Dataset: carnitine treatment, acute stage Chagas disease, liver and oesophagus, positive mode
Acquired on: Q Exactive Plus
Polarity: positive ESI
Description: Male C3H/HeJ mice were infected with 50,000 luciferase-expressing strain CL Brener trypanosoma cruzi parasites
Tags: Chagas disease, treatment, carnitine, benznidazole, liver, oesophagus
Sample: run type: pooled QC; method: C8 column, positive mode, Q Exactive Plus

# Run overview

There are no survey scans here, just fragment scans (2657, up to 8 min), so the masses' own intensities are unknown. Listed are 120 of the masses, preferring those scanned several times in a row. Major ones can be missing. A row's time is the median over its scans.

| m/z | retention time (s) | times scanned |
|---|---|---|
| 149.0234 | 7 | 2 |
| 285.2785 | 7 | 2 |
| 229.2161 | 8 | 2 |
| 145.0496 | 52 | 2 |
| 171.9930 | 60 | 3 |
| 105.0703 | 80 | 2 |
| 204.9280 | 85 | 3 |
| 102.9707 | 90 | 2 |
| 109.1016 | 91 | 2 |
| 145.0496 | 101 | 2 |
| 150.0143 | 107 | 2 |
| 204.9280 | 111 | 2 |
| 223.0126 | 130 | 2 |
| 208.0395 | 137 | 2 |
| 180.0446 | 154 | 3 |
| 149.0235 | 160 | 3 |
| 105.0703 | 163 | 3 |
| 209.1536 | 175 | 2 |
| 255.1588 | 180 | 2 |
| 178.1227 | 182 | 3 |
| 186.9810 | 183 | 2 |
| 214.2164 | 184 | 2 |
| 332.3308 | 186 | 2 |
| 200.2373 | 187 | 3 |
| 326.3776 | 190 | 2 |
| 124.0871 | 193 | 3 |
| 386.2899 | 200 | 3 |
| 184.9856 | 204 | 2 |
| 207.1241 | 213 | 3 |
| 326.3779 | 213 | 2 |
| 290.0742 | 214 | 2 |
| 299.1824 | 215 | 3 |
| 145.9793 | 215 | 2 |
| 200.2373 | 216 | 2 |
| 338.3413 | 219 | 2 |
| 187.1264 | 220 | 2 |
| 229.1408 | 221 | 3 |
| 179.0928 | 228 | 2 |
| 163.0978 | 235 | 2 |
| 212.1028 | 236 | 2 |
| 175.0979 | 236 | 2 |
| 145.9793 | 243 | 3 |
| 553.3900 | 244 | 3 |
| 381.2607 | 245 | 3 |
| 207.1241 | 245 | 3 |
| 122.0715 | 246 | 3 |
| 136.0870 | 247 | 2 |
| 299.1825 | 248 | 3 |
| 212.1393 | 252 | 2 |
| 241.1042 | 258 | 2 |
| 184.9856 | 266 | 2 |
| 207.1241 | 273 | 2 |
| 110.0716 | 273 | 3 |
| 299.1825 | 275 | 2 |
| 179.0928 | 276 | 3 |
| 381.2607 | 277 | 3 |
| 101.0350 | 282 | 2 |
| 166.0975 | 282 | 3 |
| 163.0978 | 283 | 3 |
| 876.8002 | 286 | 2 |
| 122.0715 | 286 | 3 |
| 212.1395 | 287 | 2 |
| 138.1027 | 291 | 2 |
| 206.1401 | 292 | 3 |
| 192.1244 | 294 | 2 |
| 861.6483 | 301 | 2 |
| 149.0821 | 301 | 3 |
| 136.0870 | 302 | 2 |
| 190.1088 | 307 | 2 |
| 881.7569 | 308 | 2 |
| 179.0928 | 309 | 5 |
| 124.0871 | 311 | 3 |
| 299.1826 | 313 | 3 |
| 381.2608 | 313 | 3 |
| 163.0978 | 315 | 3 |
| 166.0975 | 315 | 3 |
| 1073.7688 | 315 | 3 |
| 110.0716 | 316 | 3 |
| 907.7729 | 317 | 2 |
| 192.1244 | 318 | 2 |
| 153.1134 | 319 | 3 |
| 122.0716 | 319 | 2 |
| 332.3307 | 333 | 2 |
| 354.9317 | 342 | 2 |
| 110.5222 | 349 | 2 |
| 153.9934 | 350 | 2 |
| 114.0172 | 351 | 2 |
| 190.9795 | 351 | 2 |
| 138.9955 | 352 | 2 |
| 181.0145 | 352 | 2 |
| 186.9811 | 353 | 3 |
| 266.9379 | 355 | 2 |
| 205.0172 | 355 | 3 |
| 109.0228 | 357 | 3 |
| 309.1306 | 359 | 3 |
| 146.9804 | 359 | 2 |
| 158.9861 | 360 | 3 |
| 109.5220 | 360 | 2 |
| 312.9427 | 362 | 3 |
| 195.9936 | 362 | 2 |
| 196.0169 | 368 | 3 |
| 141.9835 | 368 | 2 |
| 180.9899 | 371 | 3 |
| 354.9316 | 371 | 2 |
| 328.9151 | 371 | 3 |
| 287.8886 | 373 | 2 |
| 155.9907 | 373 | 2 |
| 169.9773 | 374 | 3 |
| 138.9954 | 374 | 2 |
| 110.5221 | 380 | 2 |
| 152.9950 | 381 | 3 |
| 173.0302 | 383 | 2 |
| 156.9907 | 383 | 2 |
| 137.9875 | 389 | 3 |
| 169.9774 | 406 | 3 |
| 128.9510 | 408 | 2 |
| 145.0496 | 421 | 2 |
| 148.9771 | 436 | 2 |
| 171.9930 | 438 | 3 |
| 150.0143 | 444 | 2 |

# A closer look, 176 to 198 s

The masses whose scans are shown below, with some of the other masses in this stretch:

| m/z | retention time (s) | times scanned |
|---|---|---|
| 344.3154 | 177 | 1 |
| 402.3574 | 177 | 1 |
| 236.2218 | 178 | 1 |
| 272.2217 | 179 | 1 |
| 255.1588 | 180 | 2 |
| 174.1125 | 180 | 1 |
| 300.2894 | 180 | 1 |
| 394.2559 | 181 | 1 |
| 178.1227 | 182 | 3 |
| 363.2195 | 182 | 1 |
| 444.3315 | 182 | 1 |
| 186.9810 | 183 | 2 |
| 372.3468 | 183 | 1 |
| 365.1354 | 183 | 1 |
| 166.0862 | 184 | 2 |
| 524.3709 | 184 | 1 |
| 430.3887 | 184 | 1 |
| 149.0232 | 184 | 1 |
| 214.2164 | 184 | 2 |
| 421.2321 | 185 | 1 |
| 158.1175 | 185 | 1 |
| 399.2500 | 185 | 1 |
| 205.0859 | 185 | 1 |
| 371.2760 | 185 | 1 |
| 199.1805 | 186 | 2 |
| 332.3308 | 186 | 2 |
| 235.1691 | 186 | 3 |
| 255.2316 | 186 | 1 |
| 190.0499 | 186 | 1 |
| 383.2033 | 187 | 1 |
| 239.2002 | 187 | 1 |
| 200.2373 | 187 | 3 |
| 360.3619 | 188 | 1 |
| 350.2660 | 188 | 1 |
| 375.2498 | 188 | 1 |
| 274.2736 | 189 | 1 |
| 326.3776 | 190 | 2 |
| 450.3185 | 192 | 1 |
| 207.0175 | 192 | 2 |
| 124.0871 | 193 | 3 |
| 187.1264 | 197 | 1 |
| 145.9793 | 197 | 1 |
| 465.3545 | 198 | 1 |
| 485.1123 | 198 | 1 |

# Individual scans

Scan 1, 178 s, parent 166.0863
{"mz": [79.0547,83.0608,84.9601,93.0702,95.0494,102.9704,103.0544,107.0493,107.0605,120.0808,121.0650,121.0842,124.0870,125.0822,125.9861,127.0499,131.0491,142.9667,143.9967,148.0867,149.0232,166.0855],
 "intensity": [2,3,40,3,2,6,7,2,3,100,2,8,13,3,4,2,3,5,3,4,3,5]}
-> C9H12NO2+; most likely C9H11NO2 as [M+H]+. No structure assigned. (p = 0.96).
Ranked candidates for C9H11NO2 [M+H]+:
- 0.49 Phenylalanine, NC(Cc1ccccc1)C(=O)O
- 0.51 not listed
Peak formulas, by exact mass:
- m/z 166.0855 precursor
- m/z 120.0808 C8H10N+ (CH2O2 lost)
- m/z 103.0544 C8H7+ (CH5NO2 lost)

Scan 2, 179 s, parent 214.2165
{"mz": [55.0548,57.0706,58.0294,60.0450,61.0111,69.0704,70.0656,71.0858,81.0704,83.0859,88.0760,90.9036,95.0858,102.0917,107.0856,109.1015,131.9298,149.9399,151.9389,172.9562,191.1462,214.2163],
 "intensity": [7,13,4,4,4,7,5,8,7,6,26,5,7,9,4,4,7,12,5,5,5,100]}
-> C13H28NO+; most likely C13H27NO as [M+H]+. No structure assigned. (p = 0.83).
Ranked candidates for C13H27NO [M+H]+:
- 0.21 Tridecanamide, CCCCCCCCCCCCC(N)=O
- 0.79 not listed
Peak formulas, by exact mass:
- m/z 214.2163 precursor
- m/z 109.1015 C8H13+
- m/z 107.0856 C8H11+
- m/z 102.0917 C5H12NO+ (C8H16 lost)
- m/z 95.0858 C7H11+
- m/z 88.0760 C4H10NO+ (C9H18 lost)
- m/z 83.0859 C6H11+ (C7H17NO lost)
- m/z 81.0704 C6H9+
- m/z 71.0858 C5H11+ (C8H17NO lost)
- m/z 70.0656 C4H8N+ (C9H20O lost)
- m/z 69.0704 C5H9+ (C8H19NO lost)
- m/z 60.0450 C2H6NO+ (C11H22 lost)
- m/z 58.0294 C2H4NO+ (C11H24 lost)
- m/z 57.0706 C4H9+ (C9H19NO lost)
- m/z 55.0548 C4H7+ (C9H21NO lost)

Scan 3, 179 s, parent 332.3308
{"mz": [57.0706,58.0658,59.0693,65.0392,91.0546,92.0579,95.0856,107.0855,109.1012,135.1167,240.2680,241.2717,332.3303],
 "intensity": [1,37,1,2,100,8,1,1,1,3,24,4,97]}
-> The ion is C23H42N+. (p = 1.00). Class: Benzene and substituted derivatives.
Peak formulas, by exact mass:
- m/z 332.3303 precursor
- m/z 240.2680 C16H34N+ (C7H8 lost)
- m/z 91.0546 C7H7+
- m/z 58.0658 C3H8N+

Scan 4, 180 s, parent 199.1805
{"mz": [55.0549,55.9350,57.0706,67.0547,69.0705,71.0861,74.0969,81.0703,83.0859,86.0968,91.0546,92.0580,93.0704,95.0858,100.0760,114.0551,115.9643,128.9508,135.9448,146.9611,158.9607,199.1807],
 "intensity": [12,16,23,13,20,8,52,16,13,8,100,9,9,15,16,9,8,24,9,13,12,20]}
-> Ion formula probably C11H23N2O+. This ion alone may not settle the call. (p = 0.74).
Peak formulas, by exact mass:
- m/z 199.1807 precursor
- m/z 100.0760 C5H10NO+ (C6H13N lost)
- m/z 95.0858 C7H11+ (C4H12N2O lost)
- m/z 93.0704 C7H9+
- m/z 91.0546 C7H7+
- m/z 86.0968 C5H12N+ (C6H11NO lost)
- m/z 83.0859 C6H11+ (C5H12N2O lost)
- m/z 81.0703 C6H9+ (C5H14N2O lost)
- m/z 74.0969 C4H12N+ (C7H11NO lost)
- m/z 71.0861 C5H11+ (C6H12N2O lost)
- m/z 69.0705 C5H9+ (C6H14N2O lost)
- m/z 67.0547 C5H7+ (C6H16N2O lost)
- m/z 57.0706 C4H9+ (C7H14N2O lost)
- m/z 55.0549 C4H7+ (C7H16N2O lost)

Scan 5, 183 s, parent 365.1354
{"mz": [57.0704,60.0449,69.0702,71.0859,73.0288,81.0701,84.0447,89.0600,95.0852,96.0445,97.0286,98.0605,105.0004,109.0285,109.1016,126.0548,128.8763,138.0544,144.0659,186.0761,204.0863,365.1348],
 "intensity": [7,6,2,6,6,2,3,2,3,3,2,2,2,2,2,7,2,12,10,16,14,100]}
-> C20H22NaO5+; most likely C20H22O5 as [M+Na]+. No structure assigned.

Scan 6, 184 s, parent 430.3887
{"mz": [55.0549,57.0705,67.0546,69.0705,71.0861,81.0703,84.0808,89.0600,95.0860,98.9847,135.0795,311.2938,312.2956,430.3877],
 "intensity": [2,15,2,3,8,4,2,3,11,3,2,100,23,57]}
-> The ion is C25H52NO4+. (p = 0.93). Class: Fatty Acyls.
Ranked candidates for C25H52NO4 [M]+:
- 0.36 bis(2-hydroxyethyl)-methyl-(2-octadecanoyloxyethyl)azanium, CCCCCCCCCCCCCCCCCC(=O)OCC[N+](C)(CCO)CCO
- 0.64 not listed
Peak formulas, by exact mass:
- m/z 430.3877 precursor
- m/z 311.2938 C20H39O2+ (C5H13NO2 lost)
- m/z 95.0860 C7H11+
- m/z 71.0861 C5H11+
- m/z 57.0705 C4H9+

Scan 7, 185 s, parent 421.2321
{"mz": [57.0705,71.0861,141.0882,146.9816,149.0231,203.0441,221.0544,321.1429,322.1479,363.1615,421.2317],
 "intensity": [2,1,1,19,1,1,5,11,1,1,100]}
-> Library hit: Tri(butoxyethyl)phosphate; C18H39O7P; [M+Na]+; CCCCOCCOP(=O)(OCCOCCCC)OCCOCCCC. Belongs to Organic acids and derivatives > Organic phosphoric acids and derivatives.
Peak formulas, by exact mass:
- m/z 421.2317 precursor
- m/z 321.1429 C12H27NaO6P+ (C6H12O lost)
- m/z 221.0544 C6H15NaO5P+
- m/z 203.0441 C6H13NaO4P+
- m/z 146.9816 C2H5NaO4P+
- m/z 141.0882 C6H14NaO2+

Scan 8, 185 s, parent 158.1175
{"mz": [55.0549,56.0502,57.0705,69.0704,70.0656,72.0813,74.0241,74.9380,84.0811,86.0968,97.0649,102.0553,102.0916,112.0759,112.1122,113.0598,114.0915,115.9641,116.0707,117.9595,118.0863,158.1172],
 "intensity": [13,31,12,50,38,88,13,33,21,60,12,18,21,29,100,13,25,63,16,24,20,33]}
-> C8H16NO2+; most likely C8H15NO2 as [M+H]+. No structure assigned. (p = 0.94). Class: Carboxylic acids and derivatives.
Peak formulas, by exact mass:
- m/z 158.1172 precursor
- m/z 118.0863 C5H12NO2+ (C3H4 lost)
- m/z 116.0707 C5H10NO2+ (C3H6 lost)
- m/z 114.0915 C6H12NO+ (C2H4O lost)
- m/z 113.0598 C6H9O2+ (C2H7N lost)
- m/z 112.1122 C7H14N+ (CH2O2 lost)
- m/z 112.0759 C6H10NO+ (C2H6O lost)
- m/z 102.0916 C5H12NO+ (C3H4O lost)
- m/z 102.0553 C4H8NO2+ (C4H8 lost)
- m/z 97.0649 C6H9O+ (C2H7NO lost)
- m/z 86.0968 C5H12N+ (C3H4O2 lost)
- m/z 84.0811 C5H10N+ (C3H6O2 lost)
- m/z 74.0241 C2H4NO2+ (C6H12 lost)
- m/z 72.0813 C4H10N+ (C4H6O2 lost)
- m/z 70.0656 C4H8N+ (C4H8O2 lost)
- m/z 69.0704 C5H9+ (C3H7NO2 lost)
- m/z 57.0705 C4H9+ (C4H7NO2 lost)
- m/z 56.0502 C3H6N+ (C5H10O2 lost)
- m/z 55.0549 C4H7+ (C4H9NO2 lost)

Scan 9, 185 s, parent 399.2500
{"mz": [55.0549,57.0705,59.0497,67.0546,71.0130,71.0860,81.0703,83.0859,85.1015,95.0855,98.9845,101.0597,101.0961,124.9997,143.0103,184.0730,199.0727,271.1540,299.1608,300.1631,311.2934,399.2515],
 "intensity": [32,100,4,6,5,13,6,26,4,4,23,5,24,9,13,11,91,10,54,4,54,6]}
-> Comes out with scan 7, and together they fit one molecule, C18H39O7P, as [M+Na]+ there and [M+H]+ here. [M+H]+ of C18H39O7P; a weak lead is Tri(butoxyethyl)phosphate, CCCCOCCOP(=O)(OCCOCCCC)OCCOCCCC or something close to it. (p = 0.53).
Ranked candidates for C18H39O7P [M+H]+:
- 0.41 Tri(butoxyethyl)phosphate, CCCCOCCOP(=O)(OCCOCCCC)OCCOCCCC
- 0.59 not listed
Peak formulas, by exact mass:
- m/z 399.2515 precursor
- m/z 299.1608 C12H28O6P+ (C6H12O lost)
- m/z 199.0727 C6H16O5P+
- m/z 143.0103 C2H8O5P+
- m/z 124.9997 C2H6O4P+
- m/z 101.0961 C6H13O+
- m/z 101.0597 C5H9O2+
- m/z 98.9845 H4O4P+
- m/z 85.1015 C6H13+
- m/z 83.0859 C6H11+
- m/z 81.0703 C6H9+
- m/z 71.0860 C5H11+
- m/z 71.0130 C3H3O2+
- m/z 67.0546 C5H7+
- m/z 57.0705 C4H9+
- m/z 55.0549 C4H7+

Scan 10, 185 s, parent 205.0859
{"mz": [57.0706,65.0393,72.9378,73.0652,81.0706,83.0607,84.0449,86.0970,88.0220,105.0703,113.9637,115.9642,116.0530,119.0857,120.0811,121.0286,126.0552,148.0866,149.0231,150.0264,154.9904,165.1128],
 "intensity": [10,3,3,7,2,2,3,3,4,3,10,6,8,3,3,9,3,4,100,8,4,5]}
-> The ion is C12H13O3+. (p = 1.00).
Ranked candidates:
- 0.09 Monobutyl phthalate, CCCCOC(=O)c1ccccc1C(=O)O as [M+H-H2O]+
- 0.03 5'-methylspiro[2-benzofuran-3,2'-oxolane]-1-one, CC1CCC2(OC(=O)c3ccccc32)O1 as [M+H]+
- 0.88 not listed
Peak formulas, by exact mass:
- m/z 149.0231 C8H5O3+ (C4H8 lost)
- m/z 121.0286 C7H5O2+ (C5H8O lost)
- m/z 73.0652 C4H9O+ (C8H4O2 lost)
- m/z 57.0706 C4H9+ (C8H4O3 lost)

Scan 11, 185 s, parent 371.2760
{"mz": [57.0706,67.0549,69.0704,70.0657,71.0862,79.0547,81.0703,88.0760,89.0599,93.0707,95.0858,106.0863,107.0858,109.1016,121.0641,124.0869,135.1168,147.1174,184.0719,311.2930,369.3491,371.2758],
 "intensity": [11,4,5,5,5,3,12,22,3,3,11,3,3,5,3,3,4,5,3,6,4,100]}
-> Small ions: 147.1174 C11H15+, 135.1168 C10H15+, 124.0869 C6H10N3+, 109.1016 C8H13+, 107.0858 C8H11+, 106.0863 C4H12NO2+, 95.0858 C7H11+, 89.0599 C4H9O2+, 88.0760 C4H10NO+, 81.0703 C6H9+, 79.0547 C6H7+, 71.0862 C5H11+, 70.0657 C4H8N+, 69.0704 C5H9+, 67.0549 C5H7+, 57.0706 C4H9+. Candidate ion formulas, none certain: C17H35N6O3+ 0.11. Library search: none.

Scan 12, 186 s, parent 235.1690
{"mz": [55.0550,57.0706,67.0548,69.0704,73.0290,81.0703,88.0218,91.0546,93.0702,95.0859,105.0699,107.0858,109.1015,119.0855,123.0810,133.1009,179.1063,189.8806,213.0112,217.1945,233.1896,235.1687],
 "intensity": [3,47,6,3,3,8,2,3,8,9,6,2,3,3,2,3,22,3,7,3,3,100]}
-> C15H23O2+; most likely C15H22O2 as [M+H]+. No structure assigned. (p = 0.94).
Ranked candidates for C15H22O2 [M+H]+:
- 0.16 3,5-Ditert-butyl-4-hydroxybenzaldehyde, CC(C)(C)c1cc(C=O)cc(C(C)(C)C)c1O
- 0.13 3,5-Di-tert-butylsalicylaldehyde, CC(C)(C)c1cc(C=O)c(O)c(C(C)(C)C)c1
- 0.04 3,5-Di-tert-butylbenzoic acid, CC(C)(C)c1cc(C(=O)O)cc(C(C)(C)C)c1
- 0.67 not listed
Peak formulas, by exact mass:
- m/z 235.1687 precursor
- m/z 179.1063 C11H15O2+ (C4H8 lost)
- m/z 133.1009 C10H13+ (C5H10O2 lost)
- m/z 123.0810 C8H11O+ (C7H12O lost)
- m/z 119.0855 C9H11+ (C6H12O2 lost)
- m/z 109.1015 C8H13+ (C7H10O2 lost)
- m/z 107.0858 C8H11+ (C7H12O2 lost)
- m/z 105.0699 C8H9+ (C7H14O2 lost)
- m/z 95.0859 C7H11+ (C8H12O2 lost)
- m/z 93.0702 C7H9+ (C8H14O2 lost)
- m/z 91.0546 C7H7+ (C8H16O2 lost)
- m/z 81.0703 C6H9+ (C9H14O2 lost)
- m/z 73.0290 C3H5O2+ (C12H18 lost)
- m/z 69.0704 C5H9+ (C10H14O2 lost)
- m/z 67.0548 C5H7+ (C10H16O2 lost)
- m/z 57.0706 C4H9+ (C11H14O2 lost)
- m/z 55.0550 C4H7+ (C11H16O2 lost)

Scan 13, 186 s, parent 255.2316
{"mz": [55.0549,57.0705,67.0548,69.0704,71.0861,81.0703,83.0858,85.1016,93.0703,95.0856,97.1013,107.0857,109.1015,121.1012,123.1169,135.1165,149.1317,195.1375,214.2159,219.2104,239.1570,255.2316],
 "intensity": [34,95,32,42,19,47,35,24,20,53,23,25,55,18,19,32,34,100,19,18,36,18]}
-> The ion is C16H31O2+. (p = 1.00). Class: Fatty Acyls.
Peak formulas, by exact mass:
- m/z 255.2316 precursor
- m/z 219.2104 C16H27+ (2 H2O lost)
- m/z 135.1165 C10H15+
- m/z 123.1169 C9H15+ (C7H16O2 lost)
- m/z 121.1012 C9H13+
- m/z 109.1015 C8H13+ (C8H18O2 lost)
- m/z 107.0857 C8H11+
- m/z 97.1013 C7H13+ (C9H18O2 lost)
- m/z 95.0856 C7H11+ (C9H20O2 lost)
- m/z 93.0703 C7H9+
- m/z 85.1016 C6H13+ (C10H18O2 lost)
- m/z 83.0858 C6H11+ (C10H20O2 lost)
- m/z 81.0703 C6H9+ (C10H22O2 lost)
- m/z 71.0861 C5H11+ (C11H20O2 lost)
- m/z 69.0704 C5H9+ (C11H22O2 lost)
- m/z 67.0548 C5H7+ (C11H24O2 lost)
- m/z 57.0705 C4H9+ (C12H22O2 lost)
- m/z 55.0549 C4H7+

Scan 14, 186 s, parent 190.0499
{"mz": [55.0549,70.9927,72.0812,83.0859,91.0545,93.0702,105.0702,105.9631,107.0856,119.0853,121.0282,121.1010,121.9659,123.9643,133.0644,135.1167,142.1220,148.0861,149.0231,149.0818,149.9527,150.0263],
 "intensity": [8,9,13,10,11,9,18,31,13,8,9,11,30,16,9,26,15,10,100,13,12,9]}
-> Ion formula probably C10H8NO3+. A better scan would help confirm this. Much of the strong signal is not assigned to this ion.

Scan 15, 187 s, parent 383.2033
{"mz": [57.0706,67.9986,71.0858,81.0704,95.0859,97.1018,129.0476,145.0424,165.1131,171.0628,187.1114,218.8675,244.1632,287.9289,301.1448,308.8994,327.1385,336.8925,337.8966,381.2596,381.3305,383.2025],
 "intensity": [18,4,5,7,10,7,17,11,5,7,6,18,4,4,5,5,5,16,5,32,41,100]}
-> Small ions: 97.1018 C7H13+, 95.0859 C7H11+, 81.0704 C6H9+, 71.0858 C5H11+, 57.0706 C4H9+. No confident formula. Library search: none.

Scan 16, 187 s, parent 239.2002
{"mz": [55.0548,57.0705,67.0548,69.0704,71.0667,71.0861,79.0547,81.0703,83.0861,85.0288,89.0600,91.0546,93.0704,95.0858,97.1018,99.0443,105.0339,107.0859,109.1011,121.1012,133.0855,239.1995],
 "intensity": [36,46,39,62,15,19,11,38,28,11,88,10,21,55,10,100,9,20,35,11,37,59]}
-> C15H27O2+; most likely C15H26O2 as [M+H]+. No structure assigned. (p = 0.93).
Peak formulas, by exact mass:
- m/z 239.1995 precursor
- m/z 121.1012 C9H13+ (C6H14O2 lost)
- m/z 109.1011 C8H13+ (C7H14O2 lost)
- m/z 107.0859 C8H11+ (C7H16O2 lost)
- m/z 99.0443 C5H7O2+ (C10H20 lost)
- m/z 97.1018 C7H13+ (C8H14O2 lost)
- m/z 95.0858 C7H11+ (C8H16O2 lost)
- m/z 93.0704 C7H9+ (C8H18O2 lost)
- m/z 91.0546 C7H7+
- m/z 85.0288 C4H5O2+ (C11H22 lost)
- m/z 83.0861 C6H11+ (C9H16O2 lost)
- m/z 81.0703 C6H9+ (C9H18O2 lost)
- m/z 79.0547 C6H7+ (C9H20O2 lost)
- m/z 71.0861 C5H11+ (C10H16O2 lost)
- m/z 69.0704 C5H9+ (C10H18O2 lost)
- m/z 67.0548 C5H7+ (C10H20O2 lost)
- m/z 57.0705 C4H9+ (C11H18O2 lost)
- m/z 55.0548 C4H7+ (C11H20O2 lost)

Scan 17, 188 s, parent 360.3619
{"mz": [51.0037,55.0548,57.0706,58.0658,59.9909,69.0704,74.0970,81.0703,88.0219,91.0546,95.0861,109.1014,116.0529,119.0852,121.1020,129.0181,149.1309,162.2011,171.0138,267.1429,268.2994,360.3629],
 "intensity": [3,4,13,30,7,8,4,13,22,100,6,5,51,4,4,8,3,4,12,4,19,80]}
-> Likely Cetalkonium, CCCCCCCCCCCCCCCC[N+](C)(C)Cc1ccccc1 or a close isomer (C25H46N, [M]+). (p = 0.86). Class: Benzene and substituted derivatives.
Peak formulas, by exact mass:
- m/z 360.3629 precursor
- m/z 268.2994 C18H38N+ (C7H8 lost)
- m/z 119.0852 C9H11+
- m/z 109.1014 C8H13+
- m/z 95.0861 C7H11+
- m/z 91.0546 C7H7+
- m/z 81.0703 C6H9+
- m/z 69.0704 C5H9+
- m/z 58.0658 C3H8N+
- m/z 57.0706 C4H9+

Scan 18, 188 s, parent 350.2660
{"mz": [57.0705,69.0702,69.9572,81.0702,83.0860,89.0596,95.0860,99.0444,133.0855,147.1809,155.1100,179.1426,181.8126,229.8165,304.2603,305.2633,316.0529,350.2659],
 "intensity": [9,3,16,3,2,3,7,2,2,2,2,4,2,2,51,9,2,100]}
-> Ion formula probably C19H37NNaO3+. This ion alone may not settle the call. (p = 0.61).
Peak formulas, by exact mass:
- m/z 350.2659 precursor
- m/z 304.2603 C18H35NNaO+ (CH2O2 lost)
- m/z 179.1426 C12H19O+
- m/z 95.0860 C7H11+
- m/z 81.0702 C6H9+
- m/z 69.0702 C5H9+
- m/z 57.0705 C4H9+

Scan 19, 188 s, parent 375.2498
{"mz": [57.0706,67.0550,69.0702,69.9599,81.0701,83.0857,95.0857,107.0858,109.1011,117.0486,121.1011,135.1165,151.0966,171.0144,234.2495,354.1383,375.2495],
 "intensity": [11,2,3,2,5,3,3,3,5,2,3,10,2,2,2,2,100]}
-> C21H36NaO4+; most likely C21H36O4 as [M+Na]+. No structure assigned. A better scan would help confirm this. (p = 0.90).
Peak formulas, by exact mass:
- m/z 375.2495 precursor
- m/z 151.0966 C6H15O4+
- m/z 135.1165 C10H15+
- m/z 121.1011 C9H13+
- m/z 109.1011 C8H13+
- m/z 107.0858 C8H11+
- m/z 95.0857 C7H11+
- m/z 83.0857 C6H11+
- m/z 81.0701 C6H9+
- m/z 69.0702 C5H9+
- m/z 67.0550 C5H7+
- m/z 57.0706 C4H9+

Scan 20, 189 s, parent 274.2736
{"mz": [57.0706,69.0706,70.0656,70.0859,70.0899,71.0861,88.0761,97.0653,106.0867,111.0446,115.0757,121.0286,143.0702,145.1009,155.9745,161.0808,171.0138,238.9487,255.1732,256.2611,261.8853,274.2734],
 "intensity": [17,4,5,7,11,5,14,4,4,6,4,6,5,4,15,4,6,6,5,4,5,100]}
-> The ion is C16H36NO2+.

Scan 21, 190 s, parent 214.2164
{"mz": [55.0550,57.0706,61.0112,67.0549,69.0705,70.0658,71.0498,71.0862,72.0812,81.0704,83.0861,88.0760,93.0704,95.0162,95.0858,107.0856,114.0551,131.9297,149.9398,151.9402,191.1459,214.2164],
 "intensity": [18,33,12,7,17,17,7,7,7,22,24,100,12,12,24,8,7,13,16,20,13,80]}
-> The ion is C13H28NO+. (p = 1.00).
Peak formulas, by exact mass:
- m/z 214.2164 precursor
- m/z 107.0856 C8H11+
- m/z 95.0858 C7H11+
- m/z 93.0704 C7H9+
- m/z 83.0861 C6H11+ (C7H17NO lost)
- m/z 81.0704 C6H9+
- m/z 71.0862 C5H11+ (C8H17NO lost)
- m/z 71.0498 C4H7O+ (C9H21N lost)
- m/z 69.0705 C5H9+ (C8H19NO lost)
- m/z 67.0549 C5H7+
- m/z 57.0706 C4H9+ (C9H19NO lost)
- m/z 55.0550 C4H7+ (C9H21NO lost)

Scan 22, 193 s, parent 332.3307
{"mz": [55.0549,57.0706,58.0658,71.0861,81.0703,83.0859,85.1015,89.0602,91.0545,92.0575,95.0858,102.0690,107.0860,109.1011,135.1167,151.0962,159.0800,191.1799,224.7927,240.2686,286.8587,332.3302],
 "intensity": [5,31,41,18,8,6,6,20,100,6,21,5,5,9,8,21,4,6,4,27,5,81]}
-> [M]+ of C23H42N: Benzyl-dimethyl-tetradecylammonium, CCCCCCCCCCCCCC[N+](C)(C)Cc1ccccc1, or an isomer much like it. (p = 0.92). Class: Benzene and substituted derivatives.
Peak formulas, by exact mass:
- m/z 332.3302 precursor
- m/z 240.2686 C16H34N+ (C7H8 lost)
- m/z 191.1799 C14H23+ (C9H19N lost)
- m/z 135.1167 C10H15+ (C13H27N lost)
- m/z 109.1011 C8H13+
- m/z 107.0860 C8H11+
- m/z 95.0858 C7H11+
- m/z 91.0545 C7H7+
- m/z 85.1015 C6H13+
- m/z 83.0859 C6H11+
- m/z 81.0703 C6H9+
- m/z 71.0861 C5H11+
- m/z 58.0658 C3H8N+
- m/z 57.0706 C4H9+
- m/z 55.0549 C4H7+

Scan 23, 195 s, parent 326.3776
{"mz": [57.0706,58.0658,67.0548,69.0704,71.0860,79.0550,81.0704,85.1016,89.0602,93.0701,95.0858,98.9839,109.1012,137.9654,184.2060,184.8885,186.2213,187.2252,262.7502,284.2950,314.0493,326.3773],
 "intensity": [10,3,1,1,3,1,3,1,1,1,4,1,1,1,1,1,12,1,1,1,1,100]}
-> [M]+ of C22H48N: Didecyl-dimethylammonium, CCCCCCCCCC[N+](C)(C)CCCCCCCCCC, or an isomer much like it. (p = 0.92).
Peak formulas, by exact mass:
- m/z 326.3773 precursor
- m/z 186.2213 C12H28N+ (C10H20 lost)
- m/z 184.2060 C12H26N+ (C10H22 lost)
- m/z 85.1016 C6H13+
- m/z 71.0860 C5H11+
- m/z 69.0704 C5H9+
- m/z 58.0658 C3H8N+
- m/z 57.0706 C4H9+

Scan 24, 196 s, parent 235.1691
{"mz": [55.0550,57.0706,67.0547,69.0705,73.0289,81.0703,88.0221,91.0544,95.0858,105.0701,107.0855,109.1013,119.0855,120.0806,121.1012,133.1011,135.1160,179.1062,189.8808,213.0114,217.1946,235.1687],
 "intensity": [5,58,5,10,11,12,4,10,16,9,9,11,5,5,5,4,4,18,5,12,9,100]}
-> C15H23O2+; most likely C15H22O2 as [M+H]+. No structure assigned. (p = 1.00).
Ranked candidates for C15H22O2 [M+H]+:
- 0.17 3,5-Ditert-butyl-4-hydroxybenzaldehyde, CC(C)(C)c1cc(C=O)cc(C(C)(C)C)c1O
- 0.06 3,5-Di-tert-butylsalicylaldehyde, CC(C)(C)c1cc(C=O)c(O)c(C(C)(C)C)c1
- 0.03 3,5-Di-tert-butylbenzoic acid, CC(C)(C)c1cc(C(=O)O)cc(C(C)(C)C)c1
- 0.74 not listed
Peak formulas, by exact mass:
- m/z 235.1687 precursor
- m/z 179.1062 C11H15O2+ (C4H8 lost)
- m/z 135.1160 C10H15+ (C5H8O2 lost)
- m/z 133.1011 C10H13+ (C5H10O2 lost)
- m/z 121.1012 C9H13+ (C6H10O2 lost)
- m/z 119.0855 C9H11+ (C6H12O2 lost)
- m/z 109.1013 C8H13+ (C7H10O2 lost)
- m/z 107.0855 C8H11+ (C7H12O2 lost)
- m/z 105.0701 C8H9+ (C7H14O2 lost)
- m/z 95.0858 C7H11+ (C8H12O2 lost)
- m/z 91.0544 C7H7+ (C8H16O2 lost)
- m/z 81.0703 C6H9+ (C9H14O2 lost)
- m/z 73.0289 C3H5O2+ (C12H18 lost)
- m/z 69.0705 C5H9+ (C10H14O2 lost)
- m/z 67.0547 C5H7+ (C10H16O2 lost)
- m/z 57.0706 C4H9+ (C11H14O2 lost)
- m/z 55.0550 C4H7+ (C11H16O2 lost)

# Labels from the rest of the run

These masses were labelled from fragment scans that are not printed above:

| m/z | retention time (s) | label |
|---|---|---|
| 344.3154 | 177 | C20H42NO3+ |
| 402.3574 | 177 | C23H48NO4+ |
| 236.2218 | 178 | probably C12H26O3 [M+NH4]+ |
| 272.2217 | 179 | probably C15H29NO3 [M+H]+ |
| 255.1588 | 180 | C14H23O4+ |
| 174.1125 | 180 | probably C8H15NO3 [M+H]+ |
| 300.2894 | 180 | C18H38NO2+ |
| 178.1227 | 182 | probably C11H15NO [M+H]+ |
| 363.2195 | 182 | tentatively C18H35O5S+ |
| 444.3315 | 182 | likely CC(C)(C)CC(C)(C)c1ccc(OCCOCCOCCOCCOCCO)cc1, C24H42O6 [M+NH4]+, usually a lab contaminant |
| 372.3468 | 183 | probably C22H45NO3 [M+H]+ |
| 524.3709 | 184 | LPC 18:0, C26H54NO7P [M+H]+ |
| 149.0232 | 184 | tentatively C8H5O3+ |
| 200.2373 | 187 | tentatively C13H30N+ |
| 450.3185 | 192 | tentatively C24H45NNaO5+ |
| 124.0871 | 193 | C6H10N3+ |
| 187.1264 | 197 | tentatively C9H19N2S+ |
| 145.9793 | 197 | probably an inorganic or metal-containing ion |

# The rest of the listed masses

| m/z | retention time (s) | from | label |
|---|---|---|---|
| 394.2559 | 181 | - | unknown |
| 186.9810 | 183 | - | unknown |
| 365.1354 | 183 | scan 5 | probably C20H22O5 [M+Na]+ |
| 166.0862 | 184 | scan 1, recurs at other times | probably C9H11NO2 [M+H]+ (perhaps background, or a peak's tail) |
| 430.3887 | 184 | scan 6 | C25H52NO4+ |
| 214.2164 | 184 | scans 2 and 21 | probably C13H27NO [M+H]+ |
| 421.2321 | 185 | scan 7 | putatively Tri(butoxyethyl)phosphate, C18H39O7P [M+Na]+, usually a lab contaminant |
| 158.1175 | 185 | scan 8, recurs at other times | probably C8H15NO2 [M+H]+ (perhaps background, or a peak's tail) |
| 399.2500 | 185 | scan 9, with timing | probably [M+H]+ of the molecule that gives 421.2321 (putatively Tri(butoxyethyl)phosphate), usually a lab contaminant |
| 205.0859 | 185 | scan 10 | C12H13O3+ |
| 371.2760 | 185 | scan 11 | unknown |
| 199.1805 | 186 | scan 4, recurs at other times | tentatively C11H23N2O+ (perhaps background, or a peak's tail) |
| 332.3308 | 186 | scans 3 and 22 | Benzyl-dimethyl-tetradecylammonium or an isomer, C23H42N [M]+, usually a lab contaminant |
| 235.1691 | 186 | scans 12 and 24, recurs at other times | probably C15H22O2 [M+H]+ (perhaps background, or a peak's tail) |
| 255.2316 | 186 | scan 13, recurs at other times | C16H31O2+ (perhaps background, or a peak's tail) |
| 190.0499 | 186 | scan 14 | tentatively C10H8NO3+ (the spectrum may be mixed) |
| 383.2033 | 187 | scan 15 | unknown |
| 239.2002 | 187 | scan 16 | probably C15H26O2 [M+H]+ |
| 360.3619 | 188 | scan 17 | likely Cetalkonium or an isomer, C25H46N [M]+, usually a lab contaminant |
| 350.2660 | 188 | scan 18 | tentatively C19H37NNaO3+ |
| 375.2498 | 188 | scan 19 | probably C21H36O4 [M+Na]+ |
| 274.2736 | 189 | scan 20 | probably C16H36NO2+ |
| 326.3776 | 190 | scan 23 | Didecyl-dimethylammonium or an isomer, C22H48N [M]+, usually a lab contaminant |
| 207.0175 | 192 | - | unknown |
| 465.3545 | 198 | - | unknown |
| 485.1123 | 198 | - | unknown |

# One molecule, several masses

- At 185 s, 2 masses probably come from one molecule, putatively Tri(butoxyethyl)phosphate (C18H39O7P), usually a lab contaminant: 421.2321 [M+Na]+ and 399.2500 [M+H]+.